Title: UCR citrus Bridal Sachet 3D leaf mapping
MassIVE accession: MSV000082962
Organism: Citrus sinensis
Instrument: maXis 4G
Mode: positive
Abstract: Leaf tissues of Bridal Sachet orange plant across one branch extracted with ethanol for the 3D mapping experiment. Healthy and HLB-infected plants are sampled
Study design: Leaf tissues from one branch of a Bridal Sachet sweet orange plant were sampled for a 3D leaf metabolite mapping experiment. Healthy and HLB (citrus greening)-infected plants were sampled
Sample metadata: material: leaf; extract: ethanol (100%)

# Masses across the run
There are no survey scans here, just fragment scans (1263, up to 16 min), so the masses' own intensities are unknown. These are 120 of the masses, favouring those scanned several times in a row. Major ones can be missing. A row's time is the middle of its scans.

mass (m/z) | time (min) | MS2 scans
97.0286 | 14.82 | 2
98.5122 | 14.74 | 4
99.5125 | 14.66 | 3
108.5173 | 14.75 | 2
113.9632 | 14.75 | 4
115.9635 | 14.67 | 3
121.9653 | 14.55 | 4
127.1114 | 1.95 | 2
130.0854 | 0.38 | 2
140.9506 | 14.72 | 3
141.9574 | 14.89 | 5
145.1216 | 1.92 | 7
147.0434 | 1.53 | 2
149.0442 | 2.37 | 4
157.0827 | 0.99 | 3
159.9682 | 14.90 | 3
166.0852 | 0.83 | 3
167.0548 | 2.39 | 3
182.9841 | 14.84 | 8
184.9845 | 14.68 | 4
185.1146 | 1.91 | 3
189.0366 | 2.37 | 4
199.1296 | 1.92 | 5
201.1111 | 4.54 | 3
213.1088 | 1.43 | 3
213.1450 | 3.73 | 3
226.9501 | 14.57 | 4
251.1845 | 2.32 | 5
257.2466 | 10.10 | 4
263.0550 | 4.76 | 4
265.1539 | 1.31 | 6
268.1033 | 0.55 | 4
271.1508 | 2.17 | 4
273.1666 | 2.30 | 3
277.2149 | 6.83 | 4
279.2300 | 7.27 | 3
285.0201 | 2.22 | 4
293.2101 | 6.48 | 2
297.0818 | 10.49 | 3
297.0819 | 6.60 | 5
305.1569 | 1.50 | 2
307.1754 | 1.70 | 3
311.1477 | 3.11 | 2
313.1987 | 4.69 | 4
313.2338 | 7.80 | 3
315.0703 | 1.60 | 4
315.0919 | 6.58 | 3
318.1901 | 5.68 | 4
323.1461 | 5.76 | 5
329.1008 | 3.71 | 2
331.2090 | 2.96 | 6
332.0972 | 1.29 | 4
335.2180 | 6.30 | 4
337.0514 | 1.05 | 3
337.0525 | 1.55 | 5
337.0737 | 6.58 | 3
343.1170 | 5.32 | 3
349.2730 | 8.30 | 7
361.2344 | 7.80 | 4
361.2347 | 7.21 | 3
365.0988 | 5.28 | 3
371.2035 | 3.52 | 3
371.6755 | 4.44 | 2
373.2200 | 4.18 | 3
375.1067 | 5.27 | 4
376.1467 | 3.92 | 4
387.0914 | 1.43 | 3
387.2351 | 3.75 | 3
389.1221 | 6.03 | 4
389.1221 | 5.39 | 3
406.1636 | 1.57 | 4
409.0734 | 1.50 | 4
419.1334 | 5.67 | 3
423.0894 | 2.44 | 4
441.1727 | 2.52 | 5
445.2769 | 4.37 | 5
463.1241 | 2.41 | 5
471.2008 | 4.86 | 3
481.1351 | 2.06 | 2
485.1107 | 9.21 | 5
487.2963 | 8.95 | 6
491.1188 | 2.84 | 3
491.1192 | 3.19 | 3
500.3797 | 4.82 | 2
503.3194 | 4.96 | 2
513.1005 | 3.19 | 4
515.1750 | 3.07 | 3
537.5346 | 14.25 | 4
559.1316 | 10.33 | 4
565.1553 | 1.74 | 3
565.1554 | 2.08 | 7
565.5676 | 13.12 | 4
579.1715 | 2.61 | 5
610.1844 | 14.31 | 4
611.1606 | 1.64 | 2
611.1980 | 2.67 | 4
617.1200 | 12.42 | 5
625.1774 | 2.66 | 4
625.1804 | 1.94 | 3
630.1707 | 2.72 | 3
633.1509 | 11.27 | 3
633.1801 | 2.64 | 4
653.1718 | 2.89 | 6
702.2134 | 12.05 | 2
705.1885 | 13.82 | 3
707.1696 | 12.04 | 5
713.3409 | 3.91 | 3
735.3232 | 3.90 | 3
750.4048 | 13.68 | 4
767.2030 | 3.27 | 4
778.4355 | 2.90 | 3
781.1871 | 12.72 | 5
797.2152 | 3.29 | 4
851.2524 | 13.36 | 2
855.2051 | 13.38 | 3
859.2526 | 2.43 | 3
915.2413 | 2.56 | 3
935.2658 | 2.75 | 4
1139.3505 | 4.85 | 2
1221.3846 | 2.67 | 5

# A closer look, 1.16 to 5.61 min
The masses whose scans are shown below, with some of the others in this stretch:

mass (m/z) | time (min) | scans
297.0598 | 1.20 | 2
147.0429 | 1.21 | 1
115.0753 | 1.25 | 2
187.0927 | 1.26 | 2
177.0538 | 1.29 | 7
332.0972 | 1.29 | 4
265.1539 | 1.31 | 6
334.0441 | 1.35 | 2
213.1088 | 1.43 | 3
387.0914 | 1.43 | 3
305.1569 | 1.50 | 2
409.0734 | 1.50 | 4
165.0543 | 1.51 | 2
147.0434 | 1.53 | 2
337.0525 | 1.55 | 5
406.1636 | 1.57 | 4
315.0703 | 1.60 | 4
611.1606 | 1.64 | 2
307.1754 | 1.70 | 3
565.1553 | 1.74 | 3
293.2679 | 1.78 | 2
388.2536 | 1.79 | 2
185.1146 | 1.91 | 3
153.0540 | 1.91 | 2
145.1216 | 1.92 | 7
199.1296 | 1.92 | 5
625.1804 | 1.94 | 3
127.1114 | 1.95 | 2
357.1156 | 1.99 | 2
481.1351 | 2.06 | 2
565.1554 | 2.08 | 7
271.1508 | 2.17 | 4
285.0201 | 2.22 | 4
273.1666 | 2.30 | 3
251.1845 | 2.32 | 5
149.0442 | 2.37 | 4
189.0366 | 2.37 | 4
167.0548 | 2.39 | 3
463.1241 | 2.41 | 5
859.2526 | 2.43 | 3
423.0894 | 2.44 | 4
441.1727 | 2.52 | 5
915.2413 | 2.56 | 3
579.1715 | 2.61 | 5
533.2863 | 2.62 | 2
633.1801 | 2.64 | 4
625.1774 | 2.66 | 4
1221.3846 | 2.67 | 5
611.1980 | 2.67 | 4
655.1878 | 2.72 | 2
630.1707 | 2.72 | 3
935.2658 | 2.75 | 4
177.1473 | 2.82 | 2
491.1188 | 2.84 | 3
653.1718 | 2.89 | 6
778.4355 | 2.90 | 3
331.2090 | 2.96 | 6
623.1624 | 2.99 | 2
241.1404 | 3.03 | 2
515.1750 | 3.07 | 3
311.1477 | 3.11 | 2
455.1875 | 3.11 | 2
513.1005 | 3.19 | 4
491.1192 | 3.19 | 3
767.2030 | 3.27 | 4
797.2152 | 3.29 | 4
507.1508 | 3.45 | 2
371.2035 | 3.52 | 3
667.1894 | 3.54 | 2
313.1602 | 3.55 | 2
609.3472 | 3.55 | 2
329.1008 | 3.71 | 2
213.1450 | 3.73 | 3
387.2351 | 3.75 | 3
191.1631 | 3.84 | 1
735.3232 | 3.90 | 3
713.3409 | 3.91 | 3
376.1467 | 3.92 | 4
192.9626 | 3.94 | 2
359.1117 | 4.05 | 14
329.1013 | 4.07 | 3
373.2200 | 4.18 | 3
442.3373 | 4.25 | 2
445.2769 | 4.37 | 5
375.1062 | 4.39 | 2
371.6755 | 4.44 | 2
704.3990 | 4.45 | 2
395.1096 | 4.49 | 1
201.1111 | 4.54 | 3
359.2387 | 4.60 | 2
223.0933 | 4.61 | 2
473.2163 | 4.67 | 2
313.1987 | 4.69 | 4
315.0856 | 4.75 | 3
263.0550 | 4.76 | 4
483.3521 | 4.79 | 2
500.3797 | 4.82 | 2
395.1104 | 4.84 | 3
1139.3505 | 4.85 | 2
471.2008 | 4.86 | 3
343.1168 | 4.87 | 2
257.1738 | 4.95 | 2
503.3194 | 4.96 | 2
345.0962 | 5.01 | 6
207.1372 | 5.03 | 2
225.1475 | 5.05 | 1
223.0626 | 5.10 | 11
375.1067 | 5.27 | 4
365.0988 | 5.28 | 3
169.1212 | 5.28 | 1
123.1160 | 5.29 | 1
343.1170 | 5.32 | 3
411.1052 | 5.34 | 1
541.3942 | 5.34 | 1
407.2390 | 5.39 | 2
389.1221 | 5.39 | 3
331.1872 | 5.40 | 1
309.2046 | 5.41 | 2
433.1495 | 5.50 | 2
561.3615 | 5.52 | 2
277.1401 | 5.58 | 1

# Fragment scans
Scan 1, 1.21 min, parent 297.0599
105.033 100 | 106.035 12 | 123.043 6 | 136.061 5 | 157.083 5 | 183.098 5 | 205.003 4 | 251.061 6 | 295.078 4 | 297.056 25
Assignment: Ion C13H13O8+, likely [M+H]+ of C13H12O8; structure open. A better scan would help confirm this.
Peaks:
297.056 C13H13O8+ precursor
123.043 C7H7O2+
105.033 C7H5O+
Chance of each structure for C13H12O8 [M+H]+:
0.08 2-(2-benzoyloxy-2-oxoethyl)-2-hydroxybutanedioic acid, O=C(O)CC(O)(CC(=O)OC(=O)c1ccccc1)C(=O)O
0.05 2-benzoyloxypropane-1,2,3-tricarboxylic acid, O=C(O)CC(CC(=O)O)(OC(=O)c1ccccc1)C(=O)O
0.87 something else

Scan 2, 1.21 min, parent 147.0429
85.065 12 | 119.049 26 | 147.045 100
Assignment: Composition C9H7O2+; not identified further. A better scan would help confirm this.
Peaks:
147.045 C9H7O2+ precursor
119.049 C8H7O+

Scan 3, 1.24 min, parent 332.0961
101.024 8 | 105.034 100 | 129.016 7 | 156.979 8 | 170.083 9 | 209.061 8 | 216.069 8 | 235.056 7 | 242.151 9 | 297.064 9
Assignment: Ion C13H18NO9+, likely [M+NH4]+ of C13H14O9; structure open. A better scan would help confirm this.
Peaks:
216.069 C5H14NO8+
105.034 C7H5O+
101.024 C4H5O3+
Chance of each structure for C13H14O9 [M+NH4]+:
0.45 2-benzoyloxy-3,4,5-trihydroxyhexanedioic acid, O=C(OC(C(=O)O)C(O)C(O)C(O)C(=O)O)c1ccccc1
0.04 O=C(OC(C(O)C(=O)O)C(O)C(O)C(=O)O)c1ccccc1 (in silico)
0.51 something else

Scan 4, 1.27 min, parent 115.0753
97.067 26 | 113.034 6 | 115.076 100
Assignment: Composition C6H11O2+; not identified further. A better scan would help confirm this.

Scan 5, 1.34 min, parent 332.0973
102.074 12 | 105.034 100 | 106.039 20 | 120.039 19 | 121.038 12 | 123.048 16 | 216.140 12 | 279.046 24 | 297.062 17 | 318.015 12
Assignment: Composition C13H18NO9+; not identified further. A better scan would help confirm this. Much of the strong signal is not assigned to this ion.

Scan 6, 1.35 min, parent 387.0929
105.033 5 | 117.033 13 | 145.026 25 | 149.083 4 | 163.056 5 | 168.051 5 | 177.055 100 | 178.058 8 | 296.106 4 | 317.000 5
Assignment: Ion C16H19O11+, likely [M+H]+ of C16H18O11; structure open. A better scan would help confirm this.
Peaks:
177.055 C10H9O3+
117.033 C8H5O+
105.033 C7H5O+
Chance of each structure for C16H18O11 [M+H]+:
0.26 O-Feruloylgalactaric acid, COc1cc(C=CC(=O)OC(C(=O)O)C(O)C(O)C(O)C(=O)O)ccc1O
0.74 something else

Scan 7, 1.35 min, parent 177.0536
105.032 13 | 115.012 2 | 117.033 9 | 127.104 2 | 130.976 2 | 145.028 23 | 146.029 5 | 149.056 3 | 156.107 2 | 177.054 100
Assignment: Ion C10H9O3+, likely [M+H]+ of C10H8O3; structure open.
Peaks:
177.054 C10H9O3+ precursor
145.028 C9H5O2+
117.033 C8H5O+
105.032 C7H5O+

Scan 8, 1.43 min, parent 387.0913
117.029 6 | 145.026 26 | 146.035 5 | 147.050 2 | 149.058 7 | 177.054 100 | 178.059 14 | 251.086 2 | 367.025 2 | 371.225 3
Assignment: Ion C16H19O11+, likely [M+H]+ of C16H18O11; structure open. A better scan would help confirm this.
Peaks:
177.054 C10H9O3+
149.058 C9H9O2+
Chance of each structure for C16H18O11 [M+H]+:
0.26 O-Feruloylgalactaric acid, COc1cc(C=CC(=O)OC(C(=O)O)C(O)C(O)C(O)C(=O)O)ccc1O
0.74 something else

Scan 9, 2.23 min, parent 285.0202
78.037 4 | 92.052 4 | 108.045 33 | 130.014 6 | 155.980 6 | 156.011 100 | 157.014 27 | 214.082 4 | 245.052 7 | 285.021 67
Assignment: Formula C10H9ClN4O2S, ion [M+H]+. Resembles Sulfaclozine (Nc1ccc(S(=O)(=O)Nc2cncc(Cl)n2)cc1) but not peak for peak; possibly an isomer. Could also be Sulfachloropyridazine (Nc1ccc(S(=O)(=O)Nc2ccc(Cl)nn2)cc1). Compound class: Benzene and substituted derivatives.
Peaks:
285.021 C10H10ClN4O2S+ precursor
156.011 C6H6NO2S+
108.045 C6H6NO+

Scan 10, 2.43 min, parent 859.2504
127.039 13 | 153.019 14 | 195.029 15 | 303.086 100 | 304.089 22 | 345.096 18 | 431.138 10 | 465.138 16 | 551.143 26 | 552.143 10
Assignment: Ion C37H47O23+, likely [M+H]+ of C37H46O23; structure open. Class: Flavonoids.
Peaks:
551.143 C18H31O19+
465.138 C22H25O11+
345.096 C18H17O7+
303.086 C16H15O6+
195.029 C9H7O5+
127.039 C6H7O3+

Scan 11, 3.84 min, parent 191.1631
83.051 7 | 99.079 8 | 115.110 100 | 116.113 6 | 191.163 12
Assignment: Ion C10H23O3+, likely [M+H]+ of C10H22O3; structure open.
Peaks:
191.163 C10H23O3+ precursor
115.110 C7H15O+
99.079 C6H11O+
Chance of each structure for C10H22O3 [M+H]+:
0.13 1-(1-butoxypropan-2-yloxy)propan-2-ol, CCCCOCC(C)OCC(C)O
0.87 something else

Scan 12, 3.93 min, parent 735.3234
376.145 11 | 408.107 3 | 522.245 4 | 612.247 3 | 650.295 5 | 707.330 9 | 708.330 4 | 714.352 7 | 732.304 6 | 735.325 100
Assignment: [M+Na]+ of C37H44N8O7; a weak lead is Citrusin II, CC1NC(=O)C2CCCN2C(=O)CNC(=O)CNC(=O)C(Cc2c[nH]c3ccccc23)NC(=O)C(Cc2ccccc2)NC(=O)C2CCCN2C1=O or something close to it. A better scan would help confirm this.
Peaks:
735.325 C37H44N8NaO7+ precursor
707.330 C36H44N8NaO6+

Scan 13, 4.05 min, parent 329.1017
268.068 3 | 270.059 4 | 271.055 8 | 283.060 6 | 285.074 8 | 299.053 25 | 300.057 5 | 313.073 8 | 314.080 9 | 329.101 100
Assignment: Ion C18H17O6+, likely [M+H]+ of C18H16O6; structure open. Class: Flavonoids.
Peaks:
329.101 C18H17O6+ precursor
299.053 C16H11O6+
285.074 C16H13O5+
283.060 C16H11O5+
Chance of each structure for C18H16O6 [M+H]+:
0.10 4'-Hydroxy-5,6,7-trimethoxyflavone, COc1cc2oc(-c3ccc(O)cc3)cc(=O)c2c(OC)c1OC
0.05 6-hydroxy-2-(2,3,4-trimethoxyphenyl)chromen-4-one, COc1ccc(-c2cc(=O)c3cc(O)ccc3o2)c(OC)c1OC
0.04 2-(2-hydroxyphenyl)-5,6,7-trimethoxychromen-4-one, COc1cc2oc(-c3ccccc3O)cc(=O)c2c(OC)c1OC
0.04 2-(4-hydroxyphenyl)-6,7,8-trimethoxychromen-4-one, COc1cc2c(=O)cc(-c3ccc(O)cc3)oc2c(OC)c1OC
0.77 something else

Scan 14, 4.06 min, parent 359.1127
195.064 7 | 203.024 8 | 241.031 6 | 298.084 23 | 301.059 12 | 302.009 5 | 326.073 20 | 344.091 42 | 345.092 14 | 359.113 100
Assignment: Ion C19H19O7+, likely [M+H]+ of C19H18O7; structure open.

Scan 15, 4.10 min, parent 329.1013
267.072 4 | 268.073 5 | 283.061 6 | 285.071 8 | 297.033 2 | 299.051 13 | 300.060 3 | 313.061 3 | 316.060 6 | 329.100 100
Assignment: Ion C18H17O6+, likely [M+H]+ of C18H16O6; structure open.

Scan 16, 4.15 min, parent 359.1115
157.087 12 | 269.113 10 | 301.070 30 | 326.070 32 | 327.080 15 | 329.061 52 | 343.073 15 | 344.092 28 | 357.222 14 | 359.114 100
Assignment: Ion C19H19O7+, likely [M+H]+ of C19H18O7; structure open.

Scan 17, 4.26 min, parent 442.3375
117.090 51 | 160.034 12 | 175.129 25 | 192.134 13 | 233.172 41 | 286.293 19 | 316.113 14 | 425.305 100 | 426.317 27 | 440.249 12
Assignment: Tentative composition C21H48NO8+. Another ion of the same compound would help confirm this.

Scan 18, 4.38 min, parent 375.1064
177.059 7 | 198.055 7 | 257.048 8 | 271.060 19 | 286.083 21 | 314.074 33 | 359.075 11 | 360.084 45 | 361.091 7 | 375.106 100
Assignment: Ion C19H19O8+, likely [M+H]+ of C19H18O8; structure open. Class: Flavonoids.
Peaks:
375.106 C19H19O8+ precursor
361.091 C18H17O8+
359.075 C18H15O8+
271.060 C15H11O5+

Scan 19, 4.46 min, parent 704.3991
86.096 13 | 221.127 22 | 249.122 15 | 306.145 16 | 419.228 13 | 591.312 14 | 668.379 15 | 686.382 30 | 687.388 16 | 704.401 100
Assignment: Ion C34H54N7O9+, likely [M+H]+ of C34H53N7O9; structure open. Class: Carboxylic acids and derivatives. A better scan would help confirm this.
Peaks:
704.401 C34H54N7O9+ precursor
686.382 C34H52N7O8+
668.379 C34H50N7O7+
249.122 C13H17N2O3+
221.127 C12H17N2O2+
86.096 C5H12N+

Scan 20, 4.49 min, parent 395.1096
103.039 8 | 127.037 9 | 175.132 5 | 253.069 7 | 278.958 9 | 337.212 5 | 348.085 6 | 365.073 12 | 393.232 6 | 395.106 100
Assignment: Tentative composition C20H20NaO7+. A better scan would help confirm this.

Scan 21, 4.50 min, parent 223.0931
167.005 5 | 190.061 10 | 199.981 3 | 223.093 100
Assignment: Composition C10H16NaO4+; not identified further. Another ion of the same compound would help confirm this.

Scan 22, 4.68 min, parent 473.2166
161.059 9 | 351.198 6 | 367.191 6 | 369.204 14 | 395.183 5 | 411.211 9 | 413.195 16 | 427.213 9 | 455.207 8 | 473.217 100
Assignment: Tentative composition C26H33O8+.
Peaks:
473.217 C26H33O8+ precursor
455.207 C26H31O7+
427.213 C25H31O6+
413.195 C24H29O6+
395.183 C24H27O5+
369.204 C23H29O4+
367.191 C23H27O4+
161.059 C10H9O2+
Chance of each structure for C26H32O8 [M+H]+:
0.10 CC1(C)OC2CC(=O)OCC23C1CC(O)C1(C)C3CCC2(C)C(c3ccoc3)OC(=O)C3OC321
0.07 berkeleyacetal A, COC(=O)C12C(=O)C(C)OC3OC(=O)C(C)(CC4C(C)=C5CC(=O)OC(C)(C)C5=CCC41C)C32
0.03 Isoobacunoic acid, CC1(C)OC(CC(=O)O)C2(C)C1CC(=O)C1(C)C2CCC2(C)C(c3ccoc3)OC(=O)C3OC321
0.80 something else

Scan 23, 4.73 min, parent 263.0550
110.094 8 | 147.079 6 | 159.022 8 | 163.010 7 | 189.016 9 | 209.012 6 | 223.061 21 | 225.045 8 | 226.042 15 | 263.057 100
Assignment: Reads as siloxane background ion. A better scan would help confirm this.

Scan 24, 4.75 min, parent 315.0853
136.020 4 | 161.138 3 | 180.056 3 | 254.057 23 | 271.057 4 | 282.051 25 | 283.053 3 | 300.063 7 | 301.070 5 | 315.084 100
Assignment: Ion C17H15O6+, likely [M+H]+ of C17H14O6; structure open.
Peaks:
315.084 C17H15O6+ precursor
301.070 C16H13O6+
271.057 C15H11O5+

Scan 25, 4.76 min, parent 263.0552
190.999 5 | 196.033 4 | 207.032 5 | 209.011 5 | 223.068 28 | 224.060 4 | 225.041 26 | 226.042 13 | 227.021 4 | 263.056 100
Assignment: Reads as siloxane background ion.

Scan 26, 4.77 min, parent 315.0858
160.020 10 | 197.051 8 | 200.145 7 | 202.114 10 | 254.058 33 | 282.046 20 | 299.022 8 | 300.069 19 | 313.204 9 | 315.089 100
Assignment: Tentative composition C17H15O6+.

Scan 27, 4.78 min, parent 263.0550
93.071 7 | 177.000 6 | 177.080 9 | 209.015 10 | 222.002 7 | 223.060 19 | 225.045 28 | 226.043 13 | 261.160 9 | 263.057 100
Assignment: Reads as siloxane background ion. A better scan would help confirm this.

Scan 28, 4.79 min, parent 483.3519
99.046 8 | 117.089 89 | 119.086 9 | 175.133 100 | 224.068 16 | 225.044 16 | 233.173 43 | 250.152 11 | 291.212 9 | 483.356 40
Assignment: Likely PPG (8), CC(O)COC(C)COC(C)COC(C)COC(C)COC(C)COC(C)COC(C)CO (C24H50O9, [M+H]+). Class: Organooxygen compounds.
Peaks:
483.356 C24H51O9+ precursor
233.173 C12H25O4+
175.133 C9H19O3+
119.086 C9H11+
117.089 C6H13O2+
Chance of each structure for C24H50O9 [M+H]+:
0.82 PPG (8), CC(O)COC(C)COC(C)COC(C)COC(C)COC(C)COC(C)COC(C)CO
0.18 something else

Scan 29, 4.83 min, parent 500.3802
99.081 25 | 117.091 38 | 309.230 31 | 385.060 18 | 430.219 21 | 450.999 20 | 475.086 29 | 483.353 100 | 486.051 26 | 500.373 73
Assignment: Elutes with scan 28, and the two masses fit one molecule, C24H50O9, as [M+H]+ there and [M+NH4]+ here. So this ion is probably C24H54NO9+.

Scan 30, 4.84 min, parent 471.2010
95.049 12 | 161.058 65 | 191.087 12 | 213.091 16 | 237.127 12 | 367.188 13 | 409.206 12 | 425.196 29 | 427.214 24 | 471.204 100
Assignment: Likely Limonin, CC1(C)OC2CC(=O)OCC23C1CC(=O)C1(C)C3CCC2(C)C(c3ccoc3)OC(=O)C3OC321 (C26H30O8, [M+H]+).
Peaks:
471.204 C26H31O8+ precursor
427.214 C25H31O6+
425.196 C25H29O6+
367.188 C23H27O4+
237.127 C17H17O+
213.091 C14H13O2+
161.058 C10H9O2+
95.049 C6H7O+
Chance of each structure for C26H30O8 [M+H]+:
0.80 Limonin, CC1(C)OC2CC(=O)OCC23C1CC(=O)C1(C)C3CCC2(C)C(c3ccoc3)OC(=O)C3OC321
0.04 CC1(C)OC2CCC(=O)OC23C1CC(=O)C1(C)C3CCC2(C)C(c3ccoc3)OC(=O)C3OC321
0.04 CC1(O)CC2CC(=O)OCC23C1CC(=O)C1(C)C3CCC2(C)C(c3ccoc3)OC(=O)C3OC321
0.12 something else

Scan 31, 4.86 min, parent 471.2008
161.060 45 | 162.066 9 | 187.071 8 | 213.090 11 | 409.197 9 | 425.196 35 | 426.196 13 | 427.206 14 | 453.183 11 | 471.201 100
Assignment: [M+H]+ of C26H30O8; probably Limonin, CC1(C)OC2CC(=O)OCC23C1CC(=O)C1(C)C3CCC2(C)C(c3ccoc3)OC(=O)C3OC321 or a near isomer.
Peaks:
471.201 C26H31O8+ precursor
425.196 C25H29O6+
409.197 C25H29O5+
213.090 C14H13O2+
161.060 C10H9O2+
Chance of each structure for C26H30O8 [M+H]+:
0.36 Limonin, CC1(C)OC2CC(=O)OCC23C1CC(=O)C1(C)C3CCC2(C)C(c3ccoc3)OC(=O)C3OC321
0.20 CC1(C)OC2CC(=O)OCC23C1CC(=O)C1(C)C3CCC2(C)C(c3ccco3)OC(=O)C3OC321
0.06 CC12COC3C1C(C)(C=CC(=O)O2)C1CCC2(C)C(c4ccoc4)OC(=O)C4OC42C1(C)C3O
0.05 CC1(C)OC2CCC(=O)OC23C1CC(=O)C1(C)C3CCC2(C)C(c3ccoc3)OC(=O)C3OC321
0.05 CC1(C)OC2CC(=O)OCC23C1C(=O)CC1(C)C3CCC2(C)C(c3ccoc3)OC(=O)C3OC321
0.28 something else

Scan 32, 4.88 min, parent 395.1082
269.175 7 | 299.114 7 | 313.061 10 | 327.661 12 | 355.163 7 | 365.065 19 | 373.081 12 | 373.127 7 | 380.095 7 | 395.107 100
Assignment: Composition C20H20NaO7+; not identified further. A better scan would help confirm this.

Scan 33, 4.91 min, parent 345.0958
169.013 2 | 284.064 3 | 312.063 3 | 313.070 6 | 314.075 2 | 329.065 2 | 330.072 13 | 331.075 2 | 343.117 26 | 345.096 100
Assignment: Composition C18H17O7+; not identified further.

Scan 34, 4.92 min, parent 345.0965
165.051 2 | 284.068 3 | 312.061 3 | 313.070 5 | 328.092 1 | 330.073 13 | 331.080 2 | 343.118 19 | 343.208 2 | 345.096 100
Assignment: Composition C18H17O7+; not identified further. Class: Flavonoids.
Peaks:
345.096 C18H17O7+ precursor
331.080 C17H15O7+
313.070 C17H13O6+

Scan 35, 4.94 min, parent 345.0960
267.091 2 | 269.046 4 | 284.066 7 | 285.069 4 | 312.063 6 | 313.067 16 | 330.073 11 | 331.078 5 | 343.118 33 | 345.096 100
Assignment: Composition C18H17O7+; not identified further. Class: Flavonoids.
Peaks:
345.096 C18H17O7+ precursor
313.067 C17H13O6+
269.046 C15H9O5+

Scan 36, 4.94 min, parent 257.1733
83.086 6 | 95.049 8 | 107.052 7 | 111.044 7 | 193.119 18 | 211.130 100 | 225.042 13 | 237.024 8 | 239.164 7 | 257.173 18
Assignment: Tentative composition C14H25O4+. A better scan would help confirm this.
Peaks:
257.173 C14H25O4+ precursor
239.164 C14H23O3+
211.130 C12H19O3+
111.044 C6H7O2+
95.049 C6H7O+
83.086 C6H11+

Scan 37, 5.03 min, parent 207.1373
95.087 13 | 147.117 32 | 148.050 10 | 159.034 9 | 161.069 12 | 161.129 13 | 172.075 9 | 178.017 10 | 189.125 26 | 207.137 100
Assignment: Composition C13H19O2+; not identified further.

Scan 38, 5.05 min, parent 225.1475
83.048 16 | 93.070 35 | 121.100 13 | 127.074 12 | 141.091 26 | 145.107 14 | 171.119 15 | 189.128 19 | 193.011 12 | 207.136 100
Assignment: Composition C13H21O3+; not identified further.
Peaks:
207.136 C13H19O2+
189.128 C13H17O+
141.091 C8H13O2+
127.074 C7H11O2+
121.100 C9H13+
93.070 C7H9+
83.048 C5H7O+

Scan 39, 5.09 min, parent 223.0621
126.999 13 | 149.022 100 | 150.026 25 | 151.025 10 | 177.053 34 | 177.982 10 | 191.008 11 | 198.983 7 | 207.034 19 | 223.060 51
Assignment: Reads as calcium adduct ion (CaC10H15O3+).

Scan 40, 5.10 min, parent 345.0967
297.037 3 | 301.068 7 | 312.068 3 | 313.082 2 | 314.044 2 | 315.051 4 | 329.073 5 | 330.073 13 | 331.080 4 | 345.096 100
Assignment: Ion C18H17O7+, likely [M+H]+ of C18H16O7; structure open.
Peaks:
345.096 C18H17O7+ precursor
331.080 C17H15O7+
315.051 C16H11O7+
301.068 C16H13O6+
297.037 C16H9O6+
Chance of each structure for C18H16O7 [M+H]+:
0.10 Cirsilineol, COc1cc(-c2cc(=O)c3c(O)c(OC)c(OC)cc3o2)ccc1O
0.04 3',5'-dihydroxy-5,7,4'-trimethoxyflavone, COc1cc(OC)c2c(=O)cc(-c3cc(O)c(OC)c(O)c3)oc2c1
0.86 something else

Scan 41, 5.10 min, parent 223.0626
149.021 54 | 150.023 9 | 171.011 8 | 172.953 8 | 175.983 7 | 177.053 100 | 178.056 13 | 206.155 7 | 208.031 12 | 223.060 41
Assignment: Reads as calcium adduct ion (CaC10H15O3+).

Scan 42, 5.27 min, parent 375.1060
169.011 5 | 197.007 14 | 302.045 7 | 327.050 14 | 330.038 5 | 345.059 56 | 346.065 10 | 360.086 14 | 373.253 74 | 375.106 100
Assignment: Composition C19H19O8+; not identified further. A better scan would help confirm this.

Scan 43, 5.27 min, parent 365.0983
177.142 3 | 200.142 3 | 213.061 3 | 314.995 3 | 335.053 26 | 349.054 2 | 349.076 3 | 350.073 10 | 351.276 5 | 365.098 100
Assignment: Composition C19H18NaO6+; not identified further.
Peaks:
365.098 C19H18NaO6+ precursor
335.053 C17H12NaO6+

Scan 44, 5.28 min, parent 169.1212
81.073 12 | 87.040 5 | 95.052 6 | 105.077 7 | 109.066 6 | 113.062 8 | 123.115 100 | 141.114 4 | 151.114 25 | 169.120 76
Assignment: Ion C10H17O2+, likely [M+H]+ of C10H16O2; structure open. A better scan would help confirm this.
Peaks:
169.120 C10H17O2+ precursor
123.115 C9H15+
109.066 C7H9O+
Chance of each structure for C10H16O2 [M+H]+:
0.35 Geranic acid, CC(C)=CCCC(C)=CC(=O)O
0.10 CC1COC(=O)C2C(C)CCC12
0.07 Chrysanthemic acid, CC(C)=CC1C(C(=O)O)C1(C)C
0.03 2-tert-butyl-4-methyl-2,3-dihydropyran-6-one, CC1=CC(=O)OC(C(C)(C)C)C1
0.03 6,6-dimethyl-3-propan-2-ylideneoxan-2-one, CC(C)=C1CCC(C)(C)OC1=O
0.42 something else

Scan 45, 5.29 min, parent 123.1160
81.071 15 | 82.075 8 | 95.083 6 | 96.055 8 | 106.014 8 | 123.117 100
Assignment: Composition C9H15+; not identified further. A better scan would help confirm this.

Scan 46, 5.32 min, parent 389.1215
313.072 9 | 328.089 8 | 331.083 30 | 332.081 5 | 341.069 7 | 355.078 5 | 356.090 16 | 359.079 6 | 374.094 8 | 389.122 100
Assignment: Artemetin, COc1ccc(-c2oc3cc(OC)c(OC)c(O)c3c(=O)c2OC)cc1OC or a close isomer (C20H20O8, [M+H]+). Class: Flavonoids.
Peaks:
389.122 C20H21O8+ precursor
355.078 C19H15O7+
331.083 C17H15O7+
313.072 C17H13O6+
Chance of each structure for C20H20O8 [M+H]+:
0.21 Artemetin, COc1ccc(-c2oc3cc(OC)c(OC)c(O)c3c(=O)c2OC)cc1OC
0.79 something else

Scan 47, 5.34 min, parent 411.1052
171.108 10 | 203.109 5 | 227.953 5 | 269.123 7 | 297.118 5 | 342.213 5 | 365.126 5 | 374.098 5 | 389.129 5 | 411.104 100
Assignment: Elutes with scan 46, and together they fit one molecule, C20H20O8, as [M+H]+ there and [M+Na]+ here. The ion is then C20H20NaO8+.

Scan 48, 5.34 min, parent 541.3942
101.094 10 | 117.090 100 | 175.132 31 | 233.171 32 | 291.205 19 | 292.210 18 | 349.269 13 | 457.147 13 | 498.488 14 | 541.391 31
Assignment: Likely PPG (9), CC(O)COC(C)COC(C)COC(C)COC(C)COC(C)COC(C)COC(C)COC(C)CO (C27H56O10, [M+H]+). Class: Organooxygen compounds.
Peaks:
541.391 C27H57O10+ precursor
175.132 C9H19O3+
117.090 C6H13O2+
101.094 C6H13O+
Chance of each structure for C27H56O10 [M+H]+:
0.85 PPG (9), CC(O)COC(C)COC(C)COC(C)COC(C)COC(C)COC(C)COC(C)COC(C)CO
0.15 something else

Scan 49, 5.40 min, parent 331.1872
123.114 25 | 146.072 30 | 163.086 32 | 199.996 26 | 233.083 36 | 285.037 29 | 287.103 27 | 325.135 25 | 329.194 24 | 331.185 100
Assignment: Tentative composition C18H28NaO4+. Another ion of the same compound would help confirm this. Much of the strong signal is not assigned to this ion.

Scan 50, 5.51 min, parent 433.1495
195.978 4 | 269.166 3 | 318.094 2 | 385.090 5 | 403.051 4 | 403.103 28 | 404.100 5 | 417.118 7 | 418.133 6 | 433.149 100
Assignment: Ion C22H25O9+, likely [M+H]+ of C22H24O9; structure open. Class: Flavonoids.
Peaks:
433.149 C22H25O9+ precursor
417.118 C21H21O9+
403.103 C20H19O9+
385.090 C20H17O8+
Chance of each structure for C22H24O9 [M+H]+:
0.08 Agecorynin C, COc1cc(OC)c(-c2cc(=O)c3c(OC)c(OC)c(OC)c(OC)c3o2)cc1OC
0.03 COc1cc(-c2oc3c(OC)c(OC)cc(OC)c3c(=O)c2OC)cc(OC)c1OC
0.89 something else

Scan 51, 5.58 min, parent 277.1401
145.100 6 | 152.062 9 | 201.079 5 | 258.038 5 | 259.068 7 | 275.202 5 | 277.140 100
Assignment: Tentative composition C14H22NaO4+. Another ion of the same compound would help confirm this.

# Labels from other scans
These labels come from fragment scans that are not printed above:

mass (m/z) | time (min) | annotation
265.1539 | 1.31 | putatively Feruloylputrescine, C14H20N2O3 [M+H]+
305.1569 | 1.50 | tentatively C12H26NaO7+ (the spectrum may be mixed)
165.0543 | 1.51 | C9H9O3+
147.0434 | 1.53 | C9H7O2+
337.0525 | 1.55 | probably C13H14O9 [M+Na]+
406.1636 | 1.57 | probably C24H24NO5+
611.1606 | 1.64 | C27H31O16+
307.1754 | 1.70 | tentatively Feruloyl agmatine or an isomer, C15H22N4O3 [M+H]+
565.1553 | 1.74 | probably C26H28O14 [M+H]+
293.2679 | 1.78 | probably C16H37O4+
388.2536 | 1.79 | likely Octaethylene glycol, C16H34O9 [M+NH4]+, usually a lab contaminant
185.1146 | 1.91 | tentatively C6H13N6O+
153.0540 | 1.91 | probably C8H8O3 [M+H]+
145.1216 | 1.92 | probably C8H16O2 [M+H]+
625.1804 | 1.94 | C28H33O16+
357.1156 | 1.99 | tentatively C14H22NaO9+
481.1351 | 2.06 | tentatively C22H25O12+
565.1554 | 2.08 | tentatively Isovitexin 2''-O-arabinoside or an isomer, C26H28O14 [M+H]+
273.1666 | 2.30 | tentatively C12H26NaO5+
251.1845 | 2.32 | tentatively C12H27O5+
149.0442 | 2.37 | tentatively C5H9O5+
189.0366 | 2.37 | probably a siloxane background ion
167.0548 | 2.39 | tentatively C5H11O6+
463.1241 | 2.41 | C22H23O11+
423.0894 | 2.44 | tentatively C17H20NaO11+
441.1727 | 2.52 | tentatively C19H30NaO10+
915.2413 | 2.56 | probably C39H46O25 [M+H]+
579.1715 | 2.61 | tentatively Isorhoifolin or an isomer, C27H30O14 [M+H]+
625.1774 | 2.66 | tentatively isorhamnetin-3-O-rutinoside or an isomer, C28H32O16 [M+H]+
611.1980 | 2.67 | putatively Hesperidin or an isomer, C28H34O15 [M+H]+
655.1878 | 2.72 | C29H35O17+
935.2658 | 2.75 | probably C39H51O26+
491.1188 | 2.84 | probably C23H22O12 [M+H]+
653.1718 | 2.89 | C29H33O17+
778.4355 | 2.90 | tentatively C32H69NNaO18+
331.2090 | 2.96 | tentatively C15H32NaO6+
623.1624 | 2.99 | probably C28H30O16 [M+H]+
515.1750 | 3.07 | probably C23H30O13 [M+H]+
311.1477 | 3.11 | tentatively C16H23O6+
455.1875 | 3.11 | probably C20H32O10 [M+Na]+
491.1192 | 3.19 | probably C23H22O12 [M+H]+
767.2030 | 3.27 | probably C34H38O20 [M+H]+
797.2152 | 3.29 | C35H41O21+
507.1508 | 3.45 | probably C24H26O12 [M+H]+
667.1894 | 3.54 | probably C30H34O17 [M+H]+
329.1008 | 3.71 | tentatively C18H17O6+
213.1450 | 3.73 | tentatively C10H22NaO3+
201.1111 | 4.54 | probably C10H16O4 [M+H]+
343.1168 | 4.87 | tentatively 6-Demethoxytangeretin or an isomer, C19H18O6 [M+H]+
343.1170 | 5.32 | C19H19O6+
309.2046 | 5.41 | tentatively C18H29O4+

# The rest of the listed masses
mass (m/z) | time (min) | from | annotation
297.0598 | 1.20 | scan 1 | probably C13H12O8 [M+H]+
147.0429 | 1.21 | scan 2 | probably C9H7O2+
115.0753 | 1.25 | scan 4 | probably C6H11O2+
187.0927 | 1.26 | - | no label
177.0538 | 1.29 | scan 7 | probably C10H8O3 [M+H]+
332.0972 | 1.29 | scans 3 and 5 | probably C13H14O9 [M+NH4]+
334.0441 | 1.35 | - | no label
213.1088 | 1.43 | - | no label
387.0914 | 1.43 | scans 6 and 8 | probably C16H18O11 [M+H]+
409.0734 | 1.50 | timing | probably [M+Na]+ of the molecule that gives 387.0914 (C16H18O11)
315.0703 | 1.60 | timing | probably [M+H]+ of the molecule that gives 337.0525 (C13H14O9)
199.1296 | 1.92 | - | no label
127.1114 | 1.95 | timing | probably [M+H-H2O]+ of the molecule that gives 145.1216 (C8H16O2)
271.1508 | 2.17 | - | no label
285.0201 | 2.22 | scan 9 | tentatively Sulfaclozine or an isomer, C10H9ClN4O2S [M+H]+, often an added standard
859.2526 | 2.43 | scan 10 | probably C37H46O23 [M+H]+
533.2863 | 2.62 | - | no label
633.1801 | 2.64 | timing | probably [M+Na]+ of the molecule that gives 611.1980 (putatively Hesperidin or an isomer)
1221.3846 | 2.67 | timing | probably [2M+H]+ of the molecule that gives 611.1980 (putatively Hesperidin or an isomer)
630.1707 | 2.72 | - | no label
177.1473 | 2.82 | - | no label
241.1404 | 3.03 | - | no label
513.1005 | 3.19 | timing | probably [M+Na]+ of the molecule that gives 491.1192 (C23H22O12)
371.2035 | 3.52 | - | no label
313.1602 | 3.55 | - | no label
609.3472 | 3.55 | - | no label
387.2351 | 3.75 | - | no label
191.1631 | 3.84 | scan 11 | probably C10H22O3 [M+H]+
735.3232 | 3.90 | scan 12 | tentatively Citrusin II or an isomer, C37H44N8O7 [M+Na]+
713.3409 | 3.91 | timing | probably [M+H]+ of the molecule that gives 735.3232 (tentatively Citrusin II or an isomer)
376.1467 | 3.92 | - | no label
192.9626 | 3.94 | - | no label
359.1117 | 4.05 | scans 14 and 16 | probably C19H18O7 [M+H]+
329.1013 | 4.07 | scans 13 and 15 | probably C18H16O6 [M+H]+
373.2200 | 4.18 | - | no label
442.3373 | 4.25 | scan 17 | tentatively C21H48NO8+
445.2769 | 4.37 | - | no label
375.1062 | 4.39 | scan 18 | probably C19H18O8 [M+H]+
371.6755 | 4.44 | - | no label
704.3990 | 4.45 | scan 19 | probably C34H53N7O9 [M+H]+
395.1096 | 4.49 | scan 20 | tentatively C20H20NaO7+
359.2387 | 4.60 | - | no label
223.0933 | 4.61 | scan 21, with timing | probably [M+Na]+ of the molecule that gives 201.1111 (C10H16O4)
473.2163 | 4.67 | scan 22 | tentatively C26H33O8+
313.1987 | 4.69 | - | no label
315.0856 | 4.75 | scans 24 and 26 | probably C17H14O6 [M+H]+
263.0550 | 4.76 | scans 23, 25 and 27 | probably a siloxane background ion
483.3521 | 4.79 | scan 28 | likely PPG (8), C24H50O9 [M+H]+, usually a lab contaminant
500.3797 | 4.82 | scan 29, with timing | probably [M+NH4]+ of the molecule that gives 483.3521 (likely PPG (8)), usually a lab contaminant
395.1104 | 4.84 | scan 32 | probably C20H20NaO7+
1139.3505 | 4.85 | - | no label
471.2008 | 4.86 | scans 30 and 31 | likely Limonin, C26H30O8 [M+H]+
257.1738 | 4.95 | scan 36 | tentatively C14H25O4+
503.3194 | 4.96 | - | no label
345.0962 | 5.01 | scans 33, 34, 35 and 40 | probably C18H16O7 [M+H]+
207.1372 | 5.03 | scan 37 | probably C13H19O2+
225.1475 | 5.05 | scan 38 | C13H21O3+
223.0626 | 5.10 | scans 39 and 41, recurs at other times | probably a calcium adduct ion (perhaps background, or a peak's tail)
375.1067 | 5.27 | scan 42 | probably C19H19O8+
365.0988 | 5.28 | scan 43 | C19H18NaO6+
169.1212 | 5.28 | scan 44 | probably C10H16O2 [M+H]+
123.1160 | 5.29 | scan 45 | probably C9H15+
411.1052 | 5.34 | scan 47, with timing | probably [M+Na]+ of the molecule that gives 389.1221 (Artemetin or an isomer)
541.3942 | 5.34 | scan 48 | likely PPG (9), C27H56O10 [M+H]+, usually a lab contaminant
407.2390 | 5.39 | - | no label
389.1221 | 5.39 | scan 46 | Artemetin or an isomer, C20H20O8 [M+H]+
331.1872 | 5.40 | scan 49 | tentatively C18H28NaO4+ (the spectrum may be mixed)
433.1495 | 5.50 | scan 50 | probably C22H24O9 [M+H]+
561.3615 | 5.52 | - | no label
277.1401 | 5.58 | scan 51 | tentatively C14H22NaO4+

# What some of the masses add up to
- At 1.43 min, 2 masses probably come from one molecule, C16H18O11: 387.0914 [M+H]+ and 409.0734 [M+Na]+.
- At 1.55 min, 2 masses probably come from one molecule, C13H14O9: 337.0525 [M+Na]+ and 315.0703 [M+H]+.
- At 1.92 min, 2 masses probably come from one molecule, C8H16O2: 145.1216 [M+H]+ and 127.1114 [M+H-H2O]+.
- At 2.67 min, 3 masses probably come from one molecule, putatively Hesperidin or an isomer (C28H34O15): 611.1980 [M+H]+, 633.1801 [M+Na]+ and 1221.3846 [2M+H]+.
- At 3.19 min, 2 masses probably come from one molecule, C23H22O12: 491.1192 [M+H]+ and 513.1005 [M+Na]+.
- At 3.90 min, 2 masses probably come from one molecule, tentatively Citrusin II or an isomer (C37H44N8O7): 735.3232 [M+Na]+ and 713.3409 [M+H]+.
- At 4.54 min, 2 masses probably come from one molecule, C10H16O4: 201.1111 [M+H]+ and 223.0933 [M+Na]+.
- At 4.79 min, 2 masses probably come from one molecule, likely PPG (8) (C24H50O9), usually a lab contaminant: 483.3521 [M+H]+ and 500.3797 [M+NH4]+.
- At 5.39 min, 2 masses probably come from one molecule, Artemetin or an isomer (C20H20O8): 389.1221 [M+H]+ and 411.1052 [M+Na]+.